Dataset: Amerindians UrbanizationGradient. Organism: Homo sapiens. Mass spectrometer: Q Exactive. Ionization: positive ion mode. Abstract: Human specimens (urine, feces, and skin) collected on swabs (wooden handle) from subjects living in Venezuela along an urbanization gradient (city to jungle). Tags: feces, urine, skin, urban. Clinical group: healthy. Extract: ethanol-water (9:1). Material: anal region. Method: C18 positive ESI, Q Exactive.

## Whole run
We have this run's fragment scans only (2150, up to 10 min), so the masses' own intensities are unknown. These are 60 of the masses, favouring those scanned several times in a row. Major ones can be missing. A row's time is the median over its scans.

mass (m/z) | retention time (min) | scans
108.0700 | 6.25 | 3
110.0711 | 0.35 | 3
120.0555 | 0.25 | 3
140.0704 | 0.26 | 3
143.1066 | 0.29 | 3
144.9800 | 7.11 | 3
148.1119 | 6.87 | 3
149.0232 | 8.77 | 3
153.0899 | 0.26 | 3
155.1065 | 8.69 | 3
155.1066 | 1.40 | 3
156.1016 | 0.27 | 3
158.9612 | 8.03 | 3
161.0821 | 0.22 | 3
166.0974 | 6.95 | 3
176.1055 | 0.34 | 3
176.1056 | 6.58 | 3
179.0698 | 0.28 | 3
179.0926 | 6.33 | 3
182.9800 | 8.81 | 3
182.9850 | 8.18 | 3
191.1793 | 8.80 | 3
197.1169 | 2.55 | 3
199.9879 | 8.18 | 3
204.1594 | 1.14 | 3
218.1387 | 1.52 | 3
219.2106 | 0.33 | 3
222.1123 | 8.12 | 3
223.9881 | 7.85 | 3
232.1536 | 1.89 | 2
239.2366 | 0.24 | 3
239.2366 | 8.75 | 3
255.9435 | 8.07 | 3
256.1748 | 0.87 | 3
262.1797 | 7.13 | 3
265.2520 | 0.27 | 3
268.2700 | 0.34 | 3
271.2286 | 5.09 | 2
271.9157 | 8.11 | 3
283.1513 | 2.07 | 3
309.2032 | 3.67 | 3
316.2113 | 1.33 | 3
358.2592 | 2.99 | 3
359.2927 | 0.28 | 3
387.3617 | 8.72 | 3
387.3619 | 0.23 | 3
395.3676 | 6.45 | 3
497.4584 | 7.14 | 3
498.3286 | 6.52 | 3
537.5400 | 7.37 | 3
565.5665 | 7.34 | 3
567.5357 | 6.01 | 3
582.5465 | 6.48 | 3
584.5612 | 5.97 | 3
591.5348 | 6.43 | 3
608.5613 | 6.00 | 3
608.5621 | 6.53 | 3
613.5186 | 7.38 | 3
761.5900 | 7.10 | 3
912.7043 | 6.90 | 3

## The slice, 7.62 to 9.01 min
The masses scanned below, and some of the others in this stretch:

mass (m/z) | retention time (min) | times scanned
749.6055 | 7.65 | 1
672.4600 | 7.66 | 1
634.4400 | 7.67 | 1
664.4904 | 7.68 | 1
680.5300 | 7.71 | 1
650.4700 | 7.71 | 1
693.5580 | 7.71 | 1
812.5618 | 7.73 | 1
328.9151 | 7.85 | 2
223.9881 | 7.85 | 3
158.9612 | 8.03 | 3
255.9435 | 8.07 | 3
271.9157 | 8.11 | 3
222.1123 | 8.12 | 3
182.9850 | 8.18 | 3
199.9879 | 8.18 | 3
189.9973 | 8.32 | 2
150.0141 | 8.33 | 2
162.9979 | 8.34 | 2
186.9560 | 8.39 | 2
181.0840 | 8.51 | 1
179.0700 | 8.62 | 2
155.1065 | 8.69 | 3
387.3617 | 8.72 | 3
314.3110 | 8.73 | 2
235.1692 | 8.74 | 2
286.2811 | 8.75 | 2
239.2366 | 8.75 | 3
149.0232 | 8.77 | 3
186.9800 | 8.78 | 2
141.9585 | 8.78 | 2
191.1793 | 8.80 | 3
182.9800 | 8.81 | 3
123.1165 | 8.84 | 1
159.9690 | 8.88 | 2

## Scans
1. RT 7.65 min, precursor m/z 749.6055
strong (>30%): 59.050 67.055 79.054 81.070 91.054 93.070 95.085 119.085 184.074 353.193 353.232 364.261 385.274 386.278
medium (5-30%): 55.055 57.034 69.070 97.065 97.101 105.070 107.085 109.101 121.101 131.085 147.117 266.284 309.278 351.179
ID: Fragments with one fitting formula: 147.117 C11H15+, 131.085 C10H11+, 119.085 C9H11+, 109.101 C8H13+, 107.085 C8H11+, 105.070 C8H9+, 97.101 C7H13+, 95.085 C7H11+, 93.070 C7H9+, 91.054 C7H7+, 81.070 C6H9+, 79.054 C6H7+, 69.070 C5H9+, 67.055 C5H7+, 59.050 C3H7O+, 57.034 C3H5O+, 55.055 C4H7+. Possible markers: 91.054 (benzyl or tropylium).

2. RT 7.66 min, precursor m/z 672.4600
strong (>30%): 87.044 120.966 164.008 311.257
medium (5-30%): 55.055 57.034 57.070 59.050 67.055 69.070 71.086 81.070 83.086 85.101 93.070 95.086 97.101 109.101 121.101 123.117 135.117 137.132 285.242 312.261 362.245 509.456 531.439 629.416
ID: Probably PE 29:0, C34H68NO8P, as [M+Na]+. Another ion of the same compound would help confirm this.
Peak formulas, by exact mass:
  m/z 55.055 C4H7+
  m/z 57.034 C3H5O+
  m/z 57.070 C4H9+
  m/z 59.050 C3H7O+
  m/z 67.055 C5H7+
  m/z 69.070 C5H9+
  m/z 71.086 C5H11+
  m/z 81.070 C6H9+
  m/z 83.086 C6H11+
  m/z 85.101 C6H13+
  m/z 87.044 C4H7O2+
  m/z 93.070 C7H9+
  m/z 95.086 C7H11+
  m/z 97.101 C7H13+
  m/z 109.101 C8H13+
  m/z 123.117 C9H15+
  m/z 135.117 C10H15+
  m/z 137.132 C10H17+
  m/z 164.008 C2H8NNaO4P+
  m/z 285.242 C17H33O3+
  m/z 531.439 C32H60NaO4+
  m/z 629.416 C32H63NaO8P+ (C2H5N lost)

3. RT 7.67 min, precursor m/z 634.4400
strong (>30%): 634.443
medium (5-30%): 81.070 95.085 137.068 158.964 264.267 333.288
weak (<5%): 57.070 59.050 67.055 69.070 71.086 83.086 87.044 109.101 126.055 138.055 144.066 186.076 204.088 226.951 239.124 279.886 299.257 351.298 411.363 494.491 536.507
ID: Fragments with one fitting formula: 144.066 C6H10NO3+, 109.101 C8H13+, 95.085 C7H11+, 87.044 C4H7O2+, 83.086 C6H11+, 81.070 C6H9+, 71.086 C5H11+, 69.070 C5H9+, 67.055 C5H7+, 59.050 C3H7O+, 57.070 C4H9+.

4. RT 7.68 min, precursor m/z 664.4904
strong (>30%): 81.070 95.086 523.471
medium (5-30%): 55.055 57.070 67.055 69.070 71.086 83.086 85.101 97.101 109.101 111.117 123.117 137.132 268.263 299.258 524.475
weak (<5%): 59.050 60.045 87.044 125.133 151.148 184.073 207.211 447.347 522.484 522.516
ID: Fragments are those of a phosphatidylethanolamine. Mass fits PE 30:0, C35H70NO8P, as [M+H]+.
Peak formulas, by exact mass:
  m/z 55.055 C4H7+
  m/z 57.070 C4H9+
  m/z 67.055 C5H7+
  m/z 69.070 C5H9+
  m/z 71.086 C5H11+
  m/z 81.070 C6H9+
  m/z 83.086 C6H11+
  m/z 85.101 C6H13+
  m/z 95.086 C7H11+
  m/z 97.101 C7H13+
  m/z 109.101 C8H13+
  m/z 111.117 C8H15+
  m/z 123.117 C9H15+
  m/z 125.133 C9H17+
  m/z 137.132 C10H17+
  m/z 268.263 C17H34NO+
  m/z 299.258 C18H35O3+
  m/z 523.471 C33H63O4+

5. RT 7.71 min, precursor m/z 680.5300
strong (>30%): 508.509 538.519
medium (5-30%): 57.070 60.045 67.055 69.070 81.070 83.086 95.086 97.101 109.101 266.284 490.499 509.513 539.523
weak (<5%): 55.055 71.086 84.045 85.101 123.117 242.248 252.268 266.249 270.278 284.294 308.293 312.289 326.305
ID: Fragments with one fitting formula: 109.101 C8H13+, 97.101 C7H13+, 95.086 C7H11+, 83.086 C6H11+, 81.070 C6H9+, 69.070 C5H9+, 67.055 C5H7+, 60.045 C2H6NO+, 57.070 C4H9+.

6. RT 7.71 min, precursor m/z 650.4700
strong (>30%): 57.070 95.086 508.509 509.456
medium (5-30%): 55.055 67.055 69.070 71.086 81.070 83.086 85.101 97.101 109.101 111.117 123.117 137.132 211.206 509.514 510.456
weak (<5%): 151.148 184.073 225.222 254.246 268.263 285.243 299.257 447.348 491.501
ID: Likely formula C34H68NO8P ([M+H]+, ion C34H69NO8P+). Class: Glycerophospholipids.
Peak formulas, by exact mass:
  m/z 55.055 C4H7+
  m/z 57.070 C4H9+
  m/z 67.055 C5H7+
  m/z 69.070 C5H9+
  m/z 71.086 C5H11+
  m/z 81.070 C6H9+
  m/z 83.086 C6H11+
  m/z 85.101 C6H13+
  m/z 95.086 C7H11+
  m/z 97.101 C7H13+
  m/z 109.101 C8H13+
  m/z 111.117 C8H15+
  m/z 123.117 C9H15+
  m/z 137.132 C10H17+
  m/z 184.073 C5H15NO4P+
  m/z 211.206 C14H27O+
  m/z 268.263 C17H34NO+
  m/z 508.509 C33H66NO2+
  m/z 509.456 C32H61O4+

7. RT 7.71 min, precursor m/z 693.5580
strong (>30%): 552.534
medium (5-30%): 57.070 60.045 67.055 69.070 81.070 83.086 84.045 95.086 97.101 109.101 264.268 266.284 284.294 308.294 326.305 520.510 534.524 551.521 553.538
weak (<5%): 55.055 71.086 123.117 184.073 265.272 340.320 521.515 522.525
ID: Likely formula C37H77N2O7P ([M+H]+, ion C37H78N2O7P+). Class: Organic phosphoric acids and derivatives.
Peak formulas, by exact mass:
  m/z 55.055 C4H7+
  m/z 57.070 C4H9+
  m/z 60.045 C2H6NO+
  m/z 67.055 C5H7+
  m/z 69.070 C5H9+
  m/z 81.070 C6H9+
  m/z 83.086 C6H11+
  m/z 84.045 C4H6NO+
  m/z 95.086 C7H11+
  m/z 97.101 C7H13+
  m/z 109.101 C8H13+
  m/z 264.268 C18H34N+
  m/z 266.284 C18H36N+
  m/z 284.294 C18H38NO+
  m/z 308.294 C20H38NO+
  m/z 326.305 C20H40NO2+
  m/z 520.510 C34H66NO2+
  m/z 522.525 C34H68NO2+
  m/z 534.524 C35H68NO2+
  m/z 552.534 C35H70NO3+

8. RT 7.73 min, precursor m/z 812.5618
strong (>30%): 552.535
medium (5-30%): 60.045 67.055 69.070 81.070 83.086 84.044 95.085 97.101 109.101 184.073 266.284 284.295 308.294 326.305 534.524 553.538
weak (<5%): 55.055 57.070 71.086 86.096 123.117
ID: Likely formula C41H82NO12P ([M+H]+, ion C41H83NO12P+). Class: Sphingolipids.
Peak formulas, by exact mass:
  m/z 60.045 C2H6NO+
  m/z 67.055 C5H7+
  m/z 69.070 C5H9+
  m/z 81.070 C6H9+
  m/z 83.086 C6H11+
  m/z 84.044 C4H6NO+
  m/z 95.085 C7H11+
  m/z 97.101 C7H13+
  m/z 109.101 C8H13+
  m/z 184.073 C5H15NO4P+
  m/z 266.284 C18H36N+
  m/z 284.295 C18H38NO+
  m/z 308.294 C20H38NO+
  m/z 326.305 C20H40NO2+
  m/z 534.524 C35H68NO2+
  m/z 552.535 C35H70NO3+

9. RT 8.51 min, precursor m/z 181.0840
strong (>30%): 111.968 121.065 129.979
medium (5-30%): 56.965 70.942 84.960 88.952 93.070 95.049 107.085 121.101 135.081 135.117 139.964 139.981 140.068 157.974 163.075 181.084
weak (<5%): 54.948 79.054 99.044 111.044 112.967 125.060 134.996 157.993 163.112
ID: Ion formula probably C8H14NaO3+. This spectrum alone may not be enough to confirm it. Much of the strong signal is not assigned to this ion.

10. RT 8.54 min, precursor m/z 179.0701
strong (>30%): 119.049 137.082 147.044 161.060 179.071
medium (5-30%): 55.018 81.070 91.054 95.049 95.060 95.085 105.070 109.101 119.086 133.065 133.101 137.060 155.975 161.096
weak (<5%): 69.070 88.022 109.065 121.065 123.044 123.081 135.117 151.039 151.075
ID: The ion is C10H11O3+.
Peak formulas, by exact mass:
  m/z 55.018 C3H3O+
  m/z 81.070 C6H9+ (C4H2O3 lost)
  m/z 91.054 C7H7+ (C3H4O3 lost)
  m/z 95.049 C6H7O+ (C4H4O2 lost)
  m/z 95.085 C7H11+ (C3O3 lost)
  m/z 105.070 C8H9+ (C2H2O3 lost)
  m/z 119.049 C8H7O+ (C2H4O2 lost)
  m/z 121.065 C8H9O+ (C2H2O2 lost)
  m/z 133.065 C9H9O+ (CH2O2 lost)
  m/z 137.060 C8H9O2+ (C2H2O lost)
  m/z 147.044 C9H7O2+ (CH4O lost)
  m/z 161.060 C10H9O2+ (H2O lost)
  m/z 179.071 C10H11O3+ (precursor)

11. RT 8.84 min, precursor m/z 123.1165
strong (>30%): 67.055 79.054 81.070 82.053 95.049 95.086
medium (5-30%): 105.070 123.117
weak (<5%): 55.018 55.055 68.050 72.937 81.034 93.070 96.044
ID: The ion is C9H15+.
Peak formulas, by exact mass:
  m/z 67.055 C5H7+ (C4H8 lost)
  m/z 79.054 C6H7+ (C3H8 lost)
  m/z 81.070 C6H9+ (C3H6 lost)
  m/z 95.086 C7H11+ (C2H4 lost)
  m/z 123.117 C9H15+ (precursor)

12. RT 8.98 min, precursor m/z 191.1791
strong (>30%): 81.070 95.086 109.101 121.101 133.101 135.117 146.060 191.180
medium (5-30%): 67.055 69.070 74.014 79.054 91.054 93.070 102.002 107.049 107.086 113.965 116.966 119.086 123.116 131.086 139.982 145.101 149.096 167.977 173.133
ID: The ion is C14H23+.
Peak formulas, by exact mass:
  m/z 67.055 C5H7+
  m/z 69.070 C5H9+
  m/z 79.054 C6H7+
  m/z 81.070 C6H9+
  m/z 91.054 C7H7+
  m/z 93.070 C7H9+ (C7H14 lost)
  m/z 95.086 C7H11+ (C7H12 lost)
  m/z 107.086 C8H11+ (C6H12 lost)
  m/z 109.101 C8H13+ (C6H10 lost)
  m/z 119.086 C9H11+ (C5H12 lost)
  m/z 123.116 C9H15+ (C5H8 lost)
  m/z 135.117 C10H15+ (C4H8 lost)
  m/z 191.180 C14H23+ (precursor)

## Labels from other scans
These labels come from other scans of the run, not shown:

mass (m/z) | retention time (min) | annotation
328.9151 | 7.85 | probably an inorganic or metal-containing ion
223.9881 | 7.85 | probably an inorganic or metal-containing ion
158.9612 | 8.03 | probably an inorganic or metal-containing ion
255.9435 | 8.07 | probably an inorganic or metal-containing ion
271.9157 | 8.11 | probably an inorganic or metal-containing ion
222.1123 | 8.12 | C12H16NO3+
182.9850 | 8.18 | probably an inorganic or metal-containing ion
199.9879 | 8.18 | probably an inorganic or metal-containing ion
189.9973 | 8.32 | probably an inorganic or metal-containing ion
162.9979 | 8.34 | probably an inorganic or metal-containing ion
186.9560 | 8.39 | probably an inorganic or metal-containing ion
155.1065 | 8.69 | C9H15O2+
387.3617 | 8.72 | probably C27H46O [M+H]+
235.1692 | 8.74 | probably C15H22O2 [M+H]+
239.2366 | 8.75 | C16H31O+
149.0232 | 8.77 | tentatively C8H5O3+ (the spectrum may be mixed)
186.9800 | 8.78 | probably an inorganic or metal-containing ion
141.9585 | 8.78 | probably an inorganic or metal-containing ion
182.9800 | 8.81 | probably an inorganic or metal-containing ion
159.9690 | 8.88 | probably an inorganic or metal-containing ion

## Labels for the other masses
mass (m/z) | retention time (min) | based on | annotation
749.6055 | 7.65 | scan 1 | no label
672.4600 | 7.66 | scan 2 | likely PE 29:0, C34H68NO8P [M+Na]+
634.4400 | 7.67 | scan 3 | no label
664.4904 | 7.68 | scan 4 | PE 30:0, C35H70NO8P [M+H]+
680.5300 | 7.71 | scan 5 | no label
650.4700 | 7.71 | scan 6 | probably C34H68NO8P [M+H]+
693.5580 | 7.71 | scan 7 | probably C37H77N2O7P [M+H]+
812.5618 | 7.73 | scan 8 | probably C41H82NO12P [M+H]+
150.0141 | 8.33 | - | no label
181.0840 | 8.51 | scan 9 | tentatively C8H14NaO3+ (the spectrum may be mixed)
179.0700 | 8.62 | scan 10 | C10H11O3+
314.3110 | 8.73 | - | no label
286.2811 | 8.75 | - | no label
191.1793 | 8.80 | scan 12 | C14H23+
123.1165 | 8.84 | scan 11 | C9H15+